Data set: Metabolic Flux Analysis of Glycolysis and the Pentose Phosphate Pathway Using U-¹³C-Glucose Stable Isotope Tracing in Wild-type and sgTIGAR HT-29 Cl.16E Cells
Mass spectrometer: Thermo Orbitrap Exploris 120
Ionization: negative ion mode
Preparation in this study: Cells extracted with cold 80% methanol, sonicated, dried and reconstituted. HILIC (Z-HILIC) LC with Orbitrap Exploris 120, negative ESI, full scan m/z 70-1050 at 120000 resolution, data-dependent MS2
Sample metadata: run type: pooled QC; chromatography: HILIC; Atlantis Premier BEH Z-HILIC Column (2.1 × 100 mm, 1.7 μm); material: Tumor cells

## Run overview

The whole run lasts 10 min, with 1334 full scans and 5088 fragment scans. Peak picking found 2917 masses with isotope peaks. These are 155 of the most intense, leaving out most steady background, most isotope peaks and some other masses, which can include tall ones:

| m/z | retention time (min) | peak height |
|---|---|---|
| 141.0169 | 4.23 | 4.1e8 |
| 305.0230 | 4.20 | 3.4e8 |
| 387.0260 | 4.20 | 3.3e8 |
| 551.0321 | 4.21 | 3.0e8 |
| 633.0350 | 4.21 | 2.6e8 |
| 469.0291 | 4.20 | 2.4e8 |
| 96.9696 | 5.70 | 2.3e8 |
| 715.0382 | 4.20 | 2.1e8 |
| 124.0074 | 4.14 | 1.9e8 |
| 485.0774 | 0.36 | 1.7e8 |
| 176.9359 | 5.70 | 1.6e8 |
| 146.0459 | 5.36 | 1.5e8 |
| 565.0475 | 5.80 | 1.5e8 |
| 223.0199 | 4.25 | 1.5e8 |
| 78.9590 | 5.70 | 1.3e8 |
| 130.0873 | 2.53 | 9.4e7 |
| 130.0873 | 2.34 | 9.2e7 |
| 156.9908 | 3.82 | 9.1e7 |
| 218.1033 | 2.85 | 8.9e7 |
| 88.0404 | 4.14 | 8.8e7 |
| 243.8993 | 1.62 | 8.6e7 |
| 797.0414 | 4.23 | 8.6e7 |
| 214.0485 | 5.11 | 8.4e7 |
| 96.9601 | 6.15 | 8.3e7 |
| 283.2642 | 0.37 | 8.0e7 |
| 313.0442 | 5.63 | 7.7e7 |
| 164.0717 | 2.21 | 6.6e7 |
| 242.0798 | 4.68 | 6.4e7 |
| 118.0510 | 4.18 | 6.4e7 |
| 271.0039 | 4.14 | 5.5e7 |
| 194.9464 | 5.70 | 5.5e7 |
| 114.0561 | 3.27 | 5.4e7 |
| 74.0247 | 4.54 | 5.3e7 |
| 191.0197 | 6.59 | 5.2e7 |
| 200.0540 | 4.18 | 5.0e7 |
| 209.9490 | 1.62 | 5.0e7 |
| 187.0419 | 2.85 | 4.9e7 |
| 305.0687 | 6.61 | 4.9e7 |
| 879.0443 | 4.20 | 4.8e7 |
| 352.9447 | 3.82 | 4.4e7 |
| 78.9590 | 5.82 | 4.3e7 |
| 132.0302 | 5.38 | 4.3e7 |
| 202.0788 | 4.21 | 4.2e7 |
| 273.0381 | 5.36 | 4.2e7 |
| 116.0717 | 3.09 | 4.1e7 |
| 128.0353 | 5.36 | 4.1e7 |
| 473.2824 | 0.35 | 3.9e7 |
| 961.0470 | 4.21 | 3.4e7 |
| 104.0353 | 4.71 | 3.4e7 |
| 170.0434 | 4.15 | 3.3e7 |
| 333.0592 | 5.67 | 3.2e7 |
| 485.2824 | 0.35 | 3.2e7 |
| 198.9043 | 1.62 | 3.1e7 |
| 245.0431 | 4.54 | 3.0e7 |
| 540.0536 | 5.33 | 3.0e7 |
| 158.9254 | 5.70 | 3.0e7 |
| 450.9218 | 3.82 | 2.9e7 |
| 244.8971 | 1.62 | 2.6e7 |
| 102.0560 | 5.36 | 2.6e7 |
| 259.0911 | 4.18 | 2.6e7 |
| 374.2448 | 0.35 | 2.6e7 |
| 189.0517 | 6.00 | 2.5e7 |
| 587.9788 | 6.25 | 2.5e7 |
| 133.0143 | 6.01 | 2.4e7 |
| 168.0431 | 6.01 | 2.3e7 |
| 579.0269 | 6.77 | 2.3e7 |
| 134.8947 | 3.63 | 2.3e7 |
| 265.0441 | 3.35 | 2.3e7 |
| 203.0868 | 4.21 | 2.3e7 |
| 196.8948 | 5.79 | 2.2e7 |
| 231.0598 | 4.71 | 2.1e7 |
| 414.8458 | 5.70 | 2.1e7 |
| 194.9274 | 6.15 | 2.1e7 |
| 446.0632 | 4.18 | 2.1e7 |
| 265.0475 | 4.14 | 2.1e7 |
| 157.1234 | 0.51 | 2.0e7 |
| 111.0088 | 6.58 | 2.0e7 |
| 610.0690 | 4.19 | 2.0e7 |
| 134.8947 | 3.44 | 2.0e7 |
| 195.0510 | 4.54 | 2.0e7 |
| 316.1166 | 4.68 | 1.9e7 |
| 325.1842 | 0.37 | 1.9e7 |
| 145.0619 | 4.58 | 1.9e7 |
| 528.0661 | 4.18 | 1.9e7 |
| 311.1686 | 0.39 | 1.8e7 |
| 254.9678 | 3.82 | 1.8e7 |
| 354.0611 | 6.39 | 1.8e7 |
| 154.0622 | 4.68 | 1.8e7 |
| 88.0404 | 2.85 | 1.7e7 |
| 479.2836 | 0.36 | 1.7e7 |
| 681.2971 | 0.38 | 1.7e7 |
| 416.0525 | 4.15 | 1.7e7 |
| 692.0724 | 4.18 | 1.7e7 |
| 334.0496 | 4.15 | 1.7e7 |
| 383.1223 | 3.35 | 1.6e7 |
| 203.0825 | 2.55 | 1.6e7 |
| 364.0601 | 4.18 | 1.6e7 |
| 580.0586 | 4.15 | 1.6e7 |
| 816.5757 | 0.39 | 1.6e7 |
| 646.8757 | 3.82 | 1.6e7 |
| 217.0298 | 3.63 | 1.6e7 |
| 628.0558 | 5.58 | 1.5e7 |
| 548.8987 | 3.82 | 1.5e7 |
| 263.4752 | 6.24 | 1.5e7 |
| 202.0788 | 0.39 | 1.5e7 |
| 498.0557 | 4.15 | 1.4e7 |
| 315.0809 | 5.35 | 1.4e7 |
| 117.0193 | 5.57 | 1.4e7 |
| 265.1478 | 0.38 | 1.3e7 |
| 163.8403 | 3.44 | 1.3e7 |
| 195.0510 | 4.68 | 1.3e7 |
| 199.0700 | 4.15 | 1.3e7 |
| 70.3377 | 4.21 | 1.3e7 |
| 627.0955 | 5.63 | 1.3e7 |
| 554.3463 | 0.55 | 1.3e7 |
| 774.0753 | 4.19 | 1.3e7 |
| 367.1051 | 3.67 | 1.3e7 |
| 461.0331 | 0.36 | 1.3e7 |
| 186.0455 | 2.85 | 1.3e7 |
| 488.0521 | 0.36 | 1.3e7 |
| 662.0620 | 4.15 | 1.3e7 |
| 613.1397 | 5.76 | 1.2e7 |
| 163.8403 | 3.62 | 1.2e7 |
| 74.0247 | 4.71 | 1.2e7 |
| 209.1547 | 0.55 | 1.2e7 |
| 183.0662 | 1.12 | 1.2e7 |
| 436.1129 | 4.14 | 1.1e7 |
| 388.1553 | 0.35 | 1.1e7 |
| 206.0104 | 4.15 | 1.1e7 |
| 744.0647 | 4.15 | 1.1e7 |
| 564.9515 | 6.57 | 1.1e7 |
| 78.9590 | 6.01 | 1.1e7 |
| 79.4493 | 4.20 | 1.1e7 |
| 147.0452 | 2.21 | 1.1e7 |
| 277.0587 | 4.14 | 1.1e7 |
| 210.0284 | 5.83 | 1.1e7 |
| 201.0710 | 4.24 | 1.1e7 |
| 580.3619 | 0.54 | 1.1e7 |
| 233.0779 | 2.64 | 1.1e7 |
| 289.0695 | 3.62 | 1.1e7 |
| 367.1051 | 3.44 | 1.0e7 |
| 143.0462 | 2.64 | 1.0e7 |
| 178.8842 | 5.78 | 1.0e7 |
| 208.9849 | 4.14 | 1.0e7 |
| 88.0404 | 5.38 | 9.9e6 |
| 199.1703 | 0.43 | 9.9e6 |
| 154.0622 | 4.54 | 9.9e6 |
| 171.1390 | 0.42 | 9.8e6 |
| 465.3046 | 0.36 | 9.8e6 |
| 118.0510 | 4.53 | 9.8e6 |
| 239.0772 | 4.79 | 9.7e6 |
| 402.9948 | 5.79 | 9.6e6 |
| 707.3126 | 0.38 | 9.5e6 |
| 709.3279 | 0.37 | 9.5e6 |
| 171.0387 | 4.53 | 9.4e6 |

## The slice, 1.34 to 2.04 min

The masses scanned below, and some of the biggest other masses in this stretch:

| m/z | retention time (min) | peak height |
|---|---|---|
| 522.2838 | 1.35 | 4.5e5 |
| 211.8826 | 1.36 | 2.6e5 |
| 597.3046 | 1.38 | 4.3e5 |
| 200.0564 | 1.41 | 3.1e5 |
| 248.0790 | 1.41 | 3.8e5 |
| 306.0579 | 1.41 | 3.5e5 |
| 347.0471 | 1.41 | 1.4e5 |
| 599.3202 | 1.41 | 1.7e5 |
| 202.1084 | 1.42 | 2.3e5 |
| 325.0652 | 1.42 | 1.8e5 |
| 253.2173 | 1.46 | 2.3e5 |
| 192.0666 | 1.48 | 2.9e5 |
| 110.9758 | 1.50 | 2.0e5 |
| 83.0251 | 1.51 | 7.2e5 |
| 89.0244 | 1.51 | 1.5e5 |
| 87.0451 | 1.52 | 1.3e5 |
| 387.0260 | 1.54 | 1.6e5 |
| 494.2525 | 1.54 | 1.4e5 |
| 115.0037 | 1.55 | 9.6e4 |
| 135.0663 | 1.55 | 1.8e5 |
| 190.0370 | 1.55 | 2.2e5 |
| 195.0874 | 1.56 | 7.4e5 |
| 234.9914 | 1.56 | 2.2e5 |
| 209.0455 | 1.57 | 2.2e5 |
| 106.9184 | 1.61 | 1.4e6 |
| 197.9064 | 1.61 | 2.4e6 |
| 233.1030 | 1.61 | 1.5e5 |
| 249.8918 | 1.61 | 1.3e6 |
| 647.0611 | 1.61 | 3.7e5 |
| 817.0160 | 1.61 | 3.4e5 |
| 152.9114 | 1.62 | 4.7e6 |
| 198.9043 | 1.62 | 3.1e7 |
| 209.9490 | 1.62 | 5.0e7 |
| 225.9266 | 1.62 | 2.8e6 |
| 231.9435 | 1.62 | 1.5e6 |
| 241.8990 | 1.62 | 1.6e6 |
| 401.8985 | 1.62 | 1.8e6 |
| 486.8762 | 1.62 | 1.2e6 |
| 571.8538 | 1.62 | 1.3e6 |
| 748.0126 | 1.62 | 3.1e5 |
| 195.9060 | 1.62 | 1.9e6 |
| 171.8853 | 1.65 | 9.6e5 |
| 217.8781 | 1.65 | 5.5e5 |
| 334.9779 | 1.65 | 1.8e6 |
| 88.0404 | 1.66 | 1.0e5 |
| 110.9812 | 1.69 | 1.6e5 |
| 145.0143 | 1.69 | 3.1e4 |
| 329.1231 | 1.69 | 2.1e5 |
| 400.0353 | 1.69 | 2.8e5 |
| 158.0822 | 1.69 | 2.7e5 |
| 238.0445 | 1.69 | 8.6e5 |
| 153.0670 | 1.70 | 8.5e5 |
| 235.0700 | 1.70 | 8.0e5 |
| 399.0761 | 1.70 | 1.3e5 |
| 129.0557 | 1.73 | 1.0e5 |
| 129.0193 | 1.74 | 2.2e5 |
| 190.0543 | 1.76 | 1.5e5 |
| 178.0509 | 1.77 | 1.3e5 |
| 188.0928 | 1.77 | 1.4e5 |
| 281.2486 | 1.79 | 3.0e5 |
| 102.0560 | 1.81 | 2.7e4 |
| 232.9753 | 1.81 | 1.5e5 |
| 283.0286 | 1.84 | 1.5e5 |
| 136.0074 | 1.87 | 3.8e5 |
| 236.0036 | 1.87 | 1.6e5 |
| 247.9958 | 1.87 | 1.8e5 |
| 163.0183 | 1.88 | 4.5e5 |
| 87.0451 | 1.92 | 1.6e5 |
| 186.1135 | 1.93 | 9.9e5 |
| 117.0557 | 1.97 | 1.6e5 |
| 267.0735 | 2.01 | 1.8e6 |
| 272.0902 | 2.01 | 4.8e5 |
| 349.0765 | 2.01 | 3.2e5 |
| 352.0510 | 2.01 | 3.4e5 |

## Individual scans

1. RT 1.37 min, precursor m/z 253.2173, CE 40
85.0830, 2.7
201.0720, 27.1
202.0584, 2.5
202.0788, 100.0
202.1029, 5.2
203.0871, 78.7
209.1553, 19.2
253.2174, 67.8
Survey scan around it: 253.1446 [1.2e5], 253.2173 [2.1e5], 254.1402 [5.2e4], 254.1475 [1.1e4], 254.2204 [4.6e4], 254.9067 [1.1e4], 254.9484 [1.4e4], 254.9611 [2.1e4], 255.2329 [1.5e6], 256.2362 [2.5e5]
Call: Likely formula C16H30O2 ([M-H]-, ion C16H29O2-). Much of the strong signal is not assigned to this ion.

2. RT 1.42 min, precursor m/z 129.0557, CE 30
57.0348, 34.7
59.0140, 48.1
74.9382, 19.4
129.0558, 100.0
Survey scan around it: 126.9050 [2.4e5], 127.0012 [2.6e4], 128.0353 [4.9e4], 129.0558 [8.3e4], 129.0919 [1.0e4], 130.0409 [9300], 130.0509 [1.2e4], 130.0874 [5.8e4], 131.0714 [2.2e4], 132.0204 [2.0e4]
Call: Ion formula C6H9O3-; adduct and structure open. Confidence 1.00.
Peaks:
- 57.0348: C3H5O- (C3H4O2 lost)
- 59.0140: C2H3O2- (C4H6O lost)
- 129.0558: C6H9O3- precursor

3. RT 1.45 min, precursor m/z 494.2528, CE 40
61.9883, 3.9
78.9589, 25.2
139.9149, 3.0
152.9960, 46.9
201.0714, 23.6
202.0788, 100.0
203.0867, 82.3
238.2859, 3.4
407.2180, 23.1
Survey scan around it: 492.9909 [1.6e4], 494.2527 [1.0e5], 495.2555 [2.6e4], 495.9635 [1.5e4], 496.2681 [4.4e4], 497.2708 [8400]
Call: Likely formula C22H42NO9P ([M-H]-, ion C22H41NO9P-). Confidence 0.91.
Peaks:
- 78.9589: O3P-
- 152.9960: C3H6O5P-

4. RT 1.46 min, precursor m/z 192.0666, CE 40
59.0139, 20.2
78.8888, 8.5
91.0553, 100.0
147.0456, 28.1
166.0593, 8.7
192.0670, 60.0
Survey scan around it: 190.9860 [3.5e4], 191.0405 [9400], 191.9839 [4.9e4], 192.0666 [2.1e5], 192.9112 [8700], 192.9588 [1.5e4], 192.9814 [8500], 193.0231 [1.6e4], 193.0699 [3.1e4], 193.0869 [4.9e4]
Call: Likely N-Formyl-phenylalanine, O=CNC(Cc1ccccc1)C(=O)O (C10H11NO3, [M-H]-). Confidence 0.74.
Peaks:
- 59.0139: C2H3O2- acetate or sugar cross-ring ion
- 91.0553: C7H7- (piece *Cc1ccccc1)
- 147.0456: C9H7O2- (CH3NO lost)
- 192.0670: C10H10NO3- precursor
Possible structures for C10H11NO3 [M-H]- (probability):
- N-Formyl-phenylalanine, O=CNC(Cc1ccccc1)C(=O)O (74%)
- (1-formamido-2-phenylethyl) formate, O=CNC(Cc1ccccc1)OC=O (6%)
- other (20%)

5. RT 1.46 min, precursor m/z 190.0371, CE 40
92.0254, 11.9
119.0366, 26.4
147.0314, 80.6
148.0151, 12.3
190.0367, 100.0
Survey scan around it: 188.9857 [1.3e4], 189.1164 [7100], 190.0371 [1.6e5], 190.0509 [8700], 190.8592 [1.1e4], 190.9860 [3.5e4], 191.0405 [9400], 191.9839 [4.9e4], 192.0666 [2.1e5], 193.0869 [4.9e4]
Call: Ion formula C7H4N5O2-; adduct and structure open. Confidence 1.00.
Peaks:
- 92.0254: C4H2N3- (C3H2N2O2 lost)
- 119.0366: C5H3N4- (C2HNO2 lost)
- 190.0367: C7H4N5O2- precursor

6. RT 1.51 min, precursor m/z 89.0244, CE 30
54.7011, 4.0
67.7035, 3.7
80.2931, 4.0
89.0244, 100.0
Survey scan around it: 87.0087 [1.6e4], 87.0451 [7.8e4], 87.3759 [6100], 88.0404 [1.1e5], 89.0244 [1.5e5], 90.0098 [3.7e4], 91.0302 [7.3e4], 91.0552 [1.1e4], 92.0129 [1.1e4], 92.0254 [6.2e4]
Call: Ion formula C3H5O3-; adduct and structure open. Possibly formed in the source.

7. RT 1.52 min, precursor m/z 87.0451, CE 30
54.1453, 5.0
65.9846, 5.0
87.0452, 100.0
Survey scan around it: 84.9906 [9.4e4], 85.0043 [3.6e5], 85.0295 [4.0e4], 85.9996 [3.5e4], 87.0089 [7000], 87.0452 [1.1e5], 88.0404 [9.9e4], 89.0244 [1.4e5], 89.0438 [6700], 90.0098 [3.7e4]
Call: Tentative composition C4H7O2-. Possibly formed in the source.

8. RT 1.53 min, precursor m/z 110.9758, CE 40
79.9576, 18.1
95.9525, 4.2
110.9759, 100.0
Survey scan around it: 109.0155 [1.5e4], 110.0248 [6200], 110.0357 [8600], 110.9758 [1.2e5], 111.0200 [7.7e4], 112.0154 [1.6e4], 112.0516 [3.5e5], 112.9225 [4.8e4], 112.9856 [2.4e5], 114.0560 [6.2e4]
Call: Likely Methyl bisulfate, COS(=O)(=O)O (CH4O4S, [M-H]-). Confidence 0.81. Class: Organic sulfuric acids and derivatives.
Possible structures for CH4O4S [M-H]- (probability):
- Methyl bisulfate, COS(=O)(=O)O (81%)
- other (19%)

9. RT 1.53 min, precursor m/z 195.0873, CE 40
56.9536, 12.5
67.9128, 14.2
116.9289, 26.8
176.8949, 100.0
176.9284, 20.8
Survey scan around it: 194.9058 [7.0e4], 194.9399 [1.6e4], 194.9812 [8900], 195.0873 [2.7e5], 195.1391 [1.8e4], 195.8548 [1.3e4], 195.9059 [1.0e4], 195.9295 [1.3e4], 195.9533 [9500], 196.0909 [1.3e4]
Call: Tentative composition C7H15O6-. Another ion of the same compound would help confirm this.

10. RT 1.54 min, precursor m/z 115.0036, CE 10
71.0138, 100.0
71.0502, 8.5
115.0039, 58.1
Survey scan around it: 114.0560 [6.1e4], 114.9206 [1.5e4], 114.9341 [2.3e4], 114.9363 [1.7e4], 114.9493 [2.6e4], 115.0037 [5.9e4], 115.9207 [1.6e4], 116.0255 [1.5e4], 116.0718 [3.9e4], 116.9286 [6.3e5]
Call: Ion formula C4H3O4-; adduct and structure open. Confidence 1.00.
Peaks:
- 71.0138: C3H3O2- (CO2 lost)
- 115.0039: C4H3O4- precursor

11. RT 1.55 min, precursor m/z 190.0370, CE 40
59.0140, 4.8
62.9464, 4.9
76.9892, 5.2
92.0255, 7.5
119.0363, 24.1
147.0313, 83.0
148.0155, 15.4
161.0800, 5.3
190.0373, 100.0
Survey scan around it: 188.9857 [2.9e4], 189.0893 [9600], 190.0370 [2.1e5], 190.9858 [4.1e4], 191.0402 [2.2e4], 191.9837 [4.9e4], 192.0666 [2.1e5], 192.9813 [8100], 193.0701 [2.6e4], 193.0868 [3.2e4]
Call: Likely formula C7H5N5O2 ([M-H]-, ion C7H4N5O2-). Confidence 0.94. Class: Pteridines and derivatives.
Peaks:
- 92.0255: C4H2N3- (C3H2N2O2 lost)
- 119.0363: C5H3N4- (C2HNO2 lost)
- 190.0373: C7H4N5O2- precursor
Possible structures for C7H5N5O2 [M-H]- (probability):
- 2-amino-4-oxo-1H-pteridine-6-carbaldehyde, Nc1nc(=O)c2nc(C=O)cnc2[nH]1 (35%)
- 7-amino-8H-pyrazino[2,3-e][1,3]diazepine-5,9-dione, Nc1nc(=O)c2nccnc2c(=O)[nH]1 (9%)
- ADG, NC(=O)C1=C2C(=O)N=C(N)N=C2N=C1 (4%)
- 2-amino-7-methylpteridine-4,6-dione, CC1=NC2=NC(N)=NC(=O)C2=NC1=O (4%)
- other (48%)

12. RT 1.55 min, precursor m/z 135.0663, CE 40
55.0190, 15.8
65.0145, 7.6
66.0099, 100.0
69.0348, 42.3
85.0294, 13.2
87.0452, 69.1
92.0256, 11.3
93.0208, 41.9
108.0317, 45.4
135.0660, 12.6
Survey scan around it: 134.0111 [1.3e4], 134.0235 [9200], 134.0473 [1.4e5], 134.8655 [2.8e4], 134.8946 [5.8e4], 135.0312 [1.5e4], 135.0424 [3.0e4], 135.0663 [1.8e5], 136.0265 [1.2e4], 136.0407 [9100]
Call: Likely formula C5H12O4 ([M-H]-, ion C5H11O4-).

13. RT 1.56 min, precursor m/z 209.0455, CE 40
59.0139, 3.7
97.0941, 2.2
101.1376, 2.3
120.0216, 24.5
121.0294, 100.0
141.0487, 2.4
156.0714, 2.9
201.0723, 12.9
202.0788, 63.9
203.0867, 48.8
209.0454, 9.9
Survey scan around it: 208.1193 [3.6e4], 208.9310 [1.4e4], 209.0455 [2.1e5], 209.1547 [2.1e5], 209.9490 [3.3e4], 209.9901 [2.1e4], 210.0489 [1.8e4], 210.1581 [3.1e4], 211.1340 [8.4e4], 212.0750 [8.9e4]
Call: Likely formula C10H10O5 ([M-H]-, ion C10H9O5-). The spectrum may be mixed.

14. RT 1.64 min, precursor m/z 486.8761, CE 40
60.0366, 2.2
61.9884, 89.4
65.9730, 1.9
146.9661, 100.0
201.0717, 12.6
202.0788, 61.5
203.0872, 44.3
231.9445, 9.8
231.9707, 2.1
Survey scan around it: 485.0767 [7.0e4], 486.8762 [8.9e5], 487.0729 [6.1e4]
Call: Likely inorganic or metal-containing ion. Confidence 0.80.

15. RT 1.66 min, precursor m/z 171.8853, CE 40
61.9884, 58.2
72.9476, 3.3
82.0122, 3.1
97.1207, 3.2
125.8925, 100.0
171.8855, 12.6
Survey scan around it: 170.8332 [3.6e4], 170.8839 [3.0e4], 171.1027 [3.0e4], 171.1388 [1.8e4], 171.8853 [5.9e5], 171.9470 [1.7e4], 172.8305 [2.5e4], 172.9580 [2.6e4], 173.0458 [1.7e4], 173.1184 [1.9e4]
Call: Likely inorganic or metal-containing ion. Confidence 0.80.

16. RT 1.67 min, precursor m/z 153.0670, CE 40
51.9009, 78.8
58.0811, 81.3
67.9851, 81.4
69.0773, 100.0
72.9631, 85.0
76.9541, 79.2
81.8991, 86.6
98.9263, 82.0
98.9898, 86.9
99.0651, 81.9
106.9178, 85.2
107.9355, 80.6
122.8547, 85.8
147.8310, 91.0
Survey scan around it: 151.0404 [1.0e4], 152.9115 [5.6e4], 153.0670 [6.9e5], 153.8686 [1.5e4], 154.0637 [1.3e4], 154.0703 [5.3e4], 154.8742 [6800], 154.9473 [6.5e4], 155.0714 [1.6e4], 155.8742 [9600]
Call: Tentative composition C7H9N2O2-. Much of the strong signal is not assigned to this ion.

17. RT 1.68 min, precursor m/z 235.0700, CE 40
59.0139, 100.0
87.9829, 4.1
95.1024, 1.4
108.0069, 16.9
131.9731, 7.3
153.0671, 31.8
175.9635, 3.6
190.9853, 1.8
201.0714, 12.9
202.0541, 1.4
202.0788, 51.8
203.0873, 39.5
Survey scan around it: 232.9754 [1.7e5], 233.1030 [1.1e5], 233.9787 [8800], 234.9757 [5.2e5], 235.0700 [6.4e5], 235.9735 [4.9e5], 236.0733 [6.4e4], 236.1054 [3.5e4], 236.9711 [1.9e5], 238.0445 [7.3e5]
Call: Appears at about the same time as scan 16, and together they fit one molecule, C7H10N2O2, as [M-H]- there and [M-H+CH3COONa]- here. From this scan alone: Small ions: 153.0671 C7H9N2O2-, 59.0139 C2H3O2-. No formula scored well. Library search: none.

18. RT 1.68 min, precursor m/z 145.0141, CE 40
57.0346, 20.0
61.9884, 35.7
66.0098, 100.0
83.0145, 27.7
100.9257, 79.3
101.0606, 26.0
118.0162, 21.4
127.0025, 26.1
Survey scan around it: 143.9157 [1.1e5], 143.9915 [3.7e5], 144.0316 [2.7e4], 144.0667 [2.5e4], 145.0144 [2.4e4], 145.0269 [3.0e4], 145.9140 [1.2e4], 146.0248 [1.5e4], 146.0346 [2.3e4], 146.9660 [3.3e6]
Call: Ion formula C5H5O5-; adduct and structure open. The spectrum may be mixed.

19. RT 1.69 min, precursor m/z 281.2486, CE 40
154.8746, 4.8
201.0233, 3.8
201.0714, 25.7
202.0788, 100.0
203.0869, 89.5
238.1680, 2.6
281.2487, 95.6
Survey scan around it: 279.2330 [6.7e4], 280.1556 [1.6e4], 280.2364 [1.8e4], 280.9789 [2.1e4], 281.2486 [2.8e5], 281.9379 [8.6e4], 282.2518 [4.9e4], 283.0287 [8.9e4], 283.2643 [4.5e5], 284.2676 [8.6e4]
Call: Ion formula C18H33O2-; adduct and structure open. Much of the strong signal is not assigned to this ion.

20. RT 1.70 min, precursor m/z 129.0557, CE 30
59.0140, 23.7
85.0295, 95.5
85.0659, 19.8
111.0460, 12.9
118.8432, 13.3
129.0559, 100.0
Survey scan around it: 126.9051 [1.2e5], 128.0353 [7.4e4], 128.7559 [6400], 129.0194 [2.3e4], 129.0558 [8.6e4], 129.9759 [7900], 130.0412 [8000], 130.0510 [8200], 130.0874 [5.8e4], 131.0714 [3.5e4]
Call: Ion formula C6H9O3-; adduct and structure open. Confidence 1.00.
Peaks:
- 59.0140: C2H3O2- (C4H6O lost)
- 85.0295: C4H5O2- (C2H4O lost)
- 85.0659: C5H9O- (CO2 lost)
- 111.0460: C6H7O2- (H2O lost)
- 129.0559: C6H9O3- precursor

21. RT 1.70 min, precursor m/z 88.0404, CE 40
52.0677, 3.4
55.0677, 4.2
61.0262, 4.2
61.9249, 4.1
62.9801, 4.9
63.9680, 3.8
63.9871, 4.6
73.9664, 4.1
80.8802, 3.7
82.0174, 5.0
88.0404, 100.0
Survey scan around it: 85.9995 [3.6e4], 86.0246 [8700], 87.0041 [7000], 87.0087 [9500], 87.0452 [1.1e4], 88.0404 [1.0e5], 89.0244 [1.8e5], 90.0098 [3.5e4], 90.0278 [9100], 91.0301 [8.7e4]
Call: Tentative composition C3H6NO2-.

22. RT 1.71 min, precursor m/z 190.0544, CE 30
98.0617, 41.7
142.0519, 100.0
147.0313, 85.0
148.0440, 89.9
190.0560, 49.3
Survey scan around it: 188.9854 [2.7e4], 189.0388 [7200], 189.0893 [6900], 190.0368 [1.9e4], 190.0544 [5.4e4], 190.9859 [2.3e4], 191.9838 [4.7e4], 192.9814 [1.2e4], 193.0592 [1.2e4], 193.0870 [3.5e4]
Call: Likely formula C7H13NO3S ([M-H]-, ion C7H12NO3S-). Confidence 0.92. Class: Carboxylic acids and derivatives. A better scan would help confirm this.
Peaks:
- 98.0617: C5H8NO- (C2H4O2S lost)
- 142.0519: C6H8NO3- (CH4S lost)
- 148.0440: C5H10NO2S- (C2H2O lost)
- 190.0560: C7H12NO3S- precursor
Possible structures for C7H13NO3S [M-H]- (probability):
- N-acetyl-dl-methionine, CSCCC(NC(C)=O)C(=O)O (43%)
- N-Acetyl-dl-penicillamine, CC(=O)NC(C(=O)O)C(C)(C)S (4%)
- other (53%)

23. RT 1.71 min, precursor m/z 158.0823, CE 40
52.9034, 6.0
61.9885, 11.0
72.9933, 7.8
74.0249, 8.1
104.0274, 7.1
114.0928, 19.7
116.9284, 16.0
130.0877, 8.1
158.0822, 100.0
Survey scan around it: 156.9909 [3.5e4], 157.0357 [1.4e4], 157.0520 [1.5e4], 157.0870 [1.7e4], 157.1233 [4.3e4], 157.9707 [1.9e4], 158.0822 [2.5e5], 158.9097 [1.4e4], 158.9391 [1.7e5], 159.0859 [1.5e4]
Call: Ion formula C7H12NO3-; adduct and structure open. Confidence 0.97.
Peaks:
- 72.9933: C2HO3- (C5H11N lost)
- 74.0249: C2H4NO2- (C5H8O lost)
- 104.0274: C7H4O-•
- 114.0928: C6H12NO- (CO2 lost)
- 130.0877: C6H12NO2- (CO lost)
- 158.0822: C7H12NO3- precursor

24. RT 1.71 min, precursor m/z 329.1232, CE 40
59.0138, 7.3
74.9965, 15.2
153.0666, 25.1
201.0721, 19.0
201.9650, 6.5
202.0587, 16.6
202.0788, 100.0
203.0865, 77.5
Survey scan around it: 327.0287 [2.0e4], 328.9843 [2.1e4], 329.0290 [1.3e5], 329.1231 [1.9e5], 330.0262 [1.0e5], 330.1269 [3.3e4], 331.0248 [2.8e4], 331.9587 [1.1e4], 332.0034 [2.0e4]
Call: Comes out with scan 16, and together they fit one molecule, C7H10N2O2, as [M-H]- there and [2M+Na-2H]- here. Without that clue: Small ions: 153.0666 C7H9N2O2-, 59.0138 C2H3O2-. No formula scored well. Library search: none.

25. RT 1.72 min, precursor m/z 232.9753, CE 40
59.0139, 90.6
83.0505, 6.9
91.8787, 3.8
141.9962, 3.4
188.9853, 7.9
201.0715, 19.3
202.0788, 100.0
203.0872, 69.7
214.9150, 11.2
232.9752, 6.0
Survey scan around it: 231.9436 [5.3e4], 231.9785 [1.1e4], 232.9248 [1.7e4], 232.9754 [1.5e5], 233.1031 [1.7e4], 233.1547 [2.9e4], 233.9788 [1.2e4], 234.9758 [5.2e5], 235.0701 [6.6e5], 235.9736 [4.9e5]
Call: Small ions: 59.0139 C2H3O2-. No formula scored well. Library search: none.

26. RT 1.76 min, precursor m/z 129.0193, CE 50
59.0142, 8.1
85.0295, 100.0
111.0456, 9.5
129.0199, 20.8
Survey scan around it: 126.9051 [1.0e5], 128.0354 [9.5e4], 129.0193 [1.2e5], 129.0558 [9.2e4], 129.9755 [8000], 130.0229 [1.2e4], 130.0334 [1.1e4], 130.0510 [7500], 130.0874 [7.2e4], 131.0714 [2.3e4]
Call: Likely formula C5H6O4 ([M-H]-, ion C5H5O4-). Confidence 0.99.
Peaks:
- 59.0142: C2H3O2- (C3H2O2 lost)
- 85.0295: C4H5O2- (CO2 lost)
- 129.0199: C5H5O4- precursor
Possible structures for C5H6O4 [M-H]- (probability):
- Itaconic acid, C=C(CC(=O)O)C(=O)O (41%)
- 3-hydroxy-4-oxopent-2-enoic acid, CC(=O)C(O)=CC(=O)O (4%)
- other (55%)

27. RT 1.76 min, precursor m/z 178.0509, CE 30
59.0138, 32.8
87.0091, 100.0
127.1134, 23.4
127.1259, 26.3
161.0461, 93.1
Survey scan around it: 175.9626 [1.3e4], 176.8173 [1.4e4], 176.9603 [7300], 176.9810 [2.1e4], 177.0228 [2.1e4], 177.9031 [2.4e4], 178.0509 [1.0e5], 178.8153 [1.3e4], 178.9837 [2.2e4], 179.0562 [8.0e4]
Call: Small ions: 59.0138 C2H3O2-. No formula scored well. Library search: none.

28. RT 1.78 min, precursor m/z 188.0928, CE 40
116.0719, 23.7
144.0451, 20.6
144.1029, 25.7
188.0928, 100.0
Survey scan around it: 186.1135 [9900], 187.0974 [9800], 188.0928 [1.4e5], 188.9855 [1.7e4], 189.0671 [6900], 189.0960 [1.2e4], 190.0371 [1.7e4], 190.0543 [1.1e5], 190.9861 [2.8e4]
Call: Likely formula C8H15NO4 ([M-H]-, ion C8H14NO4-). Confidence 0.93. Class: Carboxylic acids and derivatives.
Peaks:
- 116.0719: C5H10NO2- (C3H4O2 lost)
- 144.1029: C7H14NO2- (CO2 lost)
- 188.0928: C8H14NO4- precursor
Possible structures for C8H15NO4 [M-H]- (probability):
- 2-[2-carboxyethyl(methyl)amino]butanoic acid, CCC(C(=O)O)N(C)CCC(=O)O (25%)
- 2-(ethylamino)hexanedioic acid, CCNC(CCCC(=O)O)C(=O)O (11%)
- N-Lactoyl-valine (N-Lac-Val), CC(O)C(=O)NC(C(=O)O)C(C)C (8%)
- Carboxyethylvaline, CC(C)C(NCCC(=O)O)C(=O)O (8%)
- other (48%)

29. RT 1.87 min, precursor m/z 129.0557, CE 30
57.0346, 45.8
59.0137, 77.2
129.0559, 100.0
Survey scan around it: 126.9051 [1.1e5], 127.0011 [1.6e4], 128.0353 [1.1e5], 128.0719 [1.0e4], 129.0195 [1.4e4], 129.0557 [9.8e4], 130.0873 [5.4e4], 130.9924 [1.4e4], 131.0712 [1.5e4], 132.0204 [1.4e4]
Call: Ion formula C6H9O3-; adduct and structure open. Confidence 0.98.
Peaks:
- 57.0346: C3H5O- (C3H4O2 lost)
- 59.0137: C2H3O2- (C4H6O lost)
- 129.0559: C6H9O3- precursor

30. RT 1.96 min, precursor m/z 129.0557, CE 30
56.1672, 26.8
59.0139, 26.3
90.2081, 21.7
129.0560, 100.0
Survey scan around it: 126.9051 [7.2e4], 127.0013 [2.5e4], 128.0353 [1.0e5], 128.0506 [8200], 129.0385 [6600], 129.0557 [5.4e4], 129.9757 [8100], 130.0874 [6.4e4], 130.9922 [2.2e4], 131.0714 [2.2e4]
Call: Ion formula C6H9O3-; adduct and structure open. A better scan would help confirm this.

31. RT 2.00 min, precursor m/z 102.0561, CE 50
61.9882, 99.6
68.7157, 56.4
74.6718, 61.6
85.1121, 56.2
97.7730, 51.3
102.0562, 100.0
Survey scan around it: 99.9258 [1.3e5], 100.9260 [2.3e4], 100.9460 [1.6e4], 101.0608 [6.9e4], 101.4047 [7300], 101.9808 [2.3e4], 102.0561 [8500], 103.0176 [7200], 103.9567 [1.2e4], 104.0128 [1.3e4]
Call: Tentative composition C4H8NO2-. A better scan would help confirm this. Much of the strong signal is not assigned to this ion. The spectrum may be mixed.

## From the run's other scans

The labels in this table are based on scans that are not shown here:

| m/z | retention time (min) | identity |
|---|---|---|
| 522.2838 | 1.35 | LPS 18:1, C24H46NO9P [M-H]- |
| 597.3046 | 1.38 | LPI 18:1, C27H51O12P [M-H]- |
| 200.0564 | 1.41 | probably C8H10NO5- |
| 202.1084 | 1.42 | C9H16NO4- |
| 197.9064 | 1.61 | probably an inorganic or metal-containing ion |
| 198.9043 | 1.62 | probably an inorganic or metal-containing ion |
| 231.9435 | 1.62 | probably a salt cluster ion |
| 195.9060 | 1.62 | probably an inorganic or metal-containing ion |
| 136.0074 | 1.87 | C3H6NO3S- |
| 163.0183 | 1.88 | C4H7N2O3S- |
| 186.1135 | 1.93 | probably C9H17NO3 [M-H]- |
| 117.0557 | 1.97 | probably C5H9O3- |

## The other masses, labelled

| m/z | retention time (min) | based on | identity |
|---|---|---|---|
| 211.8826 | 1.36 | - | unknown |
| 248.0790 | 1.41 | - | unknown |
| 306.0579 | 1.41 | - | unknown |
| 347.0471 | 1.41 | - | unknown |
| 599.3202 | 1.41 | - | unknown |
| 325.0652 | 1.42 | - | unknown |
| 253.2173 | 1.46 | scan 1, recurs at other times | probably C16H30O2 [M-H]- (the spectrum may be mixed) (perhaps background, or a peak's tail) |
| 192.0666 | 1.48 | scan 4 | likely N-Formyl-phenylalanine, C10H11NO3 [M-H]- |
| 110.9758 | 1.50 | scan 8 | likely Methyl bisulfate, CH4O4S [M-H]- |
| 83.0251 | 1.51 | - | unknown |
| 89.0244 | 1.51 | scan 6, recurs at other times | probably C3H5O3- (perhaps background, or a peak's tail) |
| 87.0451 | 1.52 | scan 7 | tentatively C4H7O2- |
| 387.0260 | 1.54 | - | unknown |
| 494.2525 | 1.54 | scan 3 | probably C22H42NO9P [M-H]- |
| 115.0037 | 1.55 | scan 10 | C4H3O4- |
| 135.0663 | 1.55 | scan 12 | probably C5H12O4 [M-H]- |
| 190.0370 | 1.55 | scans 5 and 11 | probably C7H5N5O2 [M-H]- |
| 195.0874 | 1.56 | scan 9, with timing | probably [M+CH3COO]- of the molecule that gives 135.0663 (C5H12O4) |
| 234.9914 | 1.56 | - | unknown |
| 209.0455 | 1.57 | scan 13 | probably C10H10O5 [M-H]- (the spectrum may be mixed) |
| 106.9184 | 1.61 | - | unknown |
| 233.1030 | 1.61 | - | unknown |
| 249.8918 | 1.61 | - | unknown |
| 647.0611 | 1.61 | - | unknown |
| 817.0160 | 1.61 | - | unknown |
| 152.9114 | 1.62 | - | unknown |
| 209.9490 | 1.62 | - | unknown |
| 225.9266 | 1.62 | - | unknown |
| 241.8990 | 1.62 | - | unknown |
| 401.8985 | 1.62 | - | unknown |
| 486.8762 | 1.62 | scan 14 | probably an inorganic or metal-containing ion |
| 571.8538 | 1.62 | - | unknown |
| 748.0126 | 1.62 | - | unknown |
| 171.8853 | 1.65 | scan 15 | probably an inorganic or metal-containing ion |
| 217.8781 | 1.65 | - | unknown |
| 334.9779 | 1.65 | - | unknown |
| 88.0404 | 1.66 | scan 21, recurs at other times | tentatively C3H6NO2- (perhaps background, or a peak's tail) |
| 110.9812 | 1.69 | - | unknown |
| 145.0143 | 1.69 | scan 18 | probably C5H5O5- (the spectrum may be mixed) |
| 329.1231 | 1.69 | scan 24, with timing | probably [2M+Na-2H]- of the molecule that gives 153.0670 (tentatively C7H10N2O2) |
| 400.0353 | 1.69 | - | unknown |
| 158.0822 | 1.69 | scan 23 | C7H12NO3- |
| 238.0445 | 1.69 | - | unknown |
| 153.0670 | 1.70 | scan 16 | tentatively C7H9N2O2- (the spectrum may be mixed), which with 235.0700 and 329.1231 fits [M-H]- of C7H10N2O2 |
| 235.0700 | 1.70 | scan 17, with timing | probably [M-H+CH3COONa]- of the molecule that gives 153.0670 (tentatively C7H10N2O2) |
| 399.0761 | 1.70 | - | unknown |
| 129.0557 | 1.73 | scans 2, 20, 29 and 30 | C6H9O3- |
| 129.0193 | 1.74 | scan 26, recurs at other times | probably C5H6O4 [M-H]- (perhaps background, or a peak's tail) |
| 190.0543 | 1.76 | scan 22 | probably C7H13NO3S [M-H]- |
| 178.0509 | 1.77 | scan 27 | unknown |
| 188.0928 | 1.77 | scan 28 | probably C8H15NO4 [M-H]- |
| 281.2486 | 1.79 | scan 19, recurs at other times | probably C18H33O2- (the spectrum may be mixed) (perhaps background, or a peak's tail) |
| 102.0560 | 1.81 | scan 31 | tentatively C4H8NO2- (the spectrum may be mixed) |
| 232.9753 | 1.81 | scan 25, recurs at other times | unknown (perhaps background, or a peak's tail) |
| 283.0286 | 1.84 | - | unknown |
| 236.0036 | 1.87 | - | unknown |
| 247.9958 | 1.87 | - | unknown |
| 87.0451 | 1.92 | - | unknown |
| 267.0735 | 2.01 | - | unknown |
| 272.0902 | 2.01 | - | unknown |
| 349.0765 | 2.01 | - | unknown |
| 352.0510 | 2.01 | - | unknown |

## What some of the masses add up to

- At 1.55 min, 2 masses probably come from one molecule, C5H12O4: 135.0663 [M-H]- and 195.0874 [M+CH3COO]-.
- At 1.70 min, 3 masses probably come from one molecule, C7H10N2O2: 153.0670 [M-H]-, 235.0700 [M-H+CH3COONa]- and 329.1231 [2M+Na-2H]-.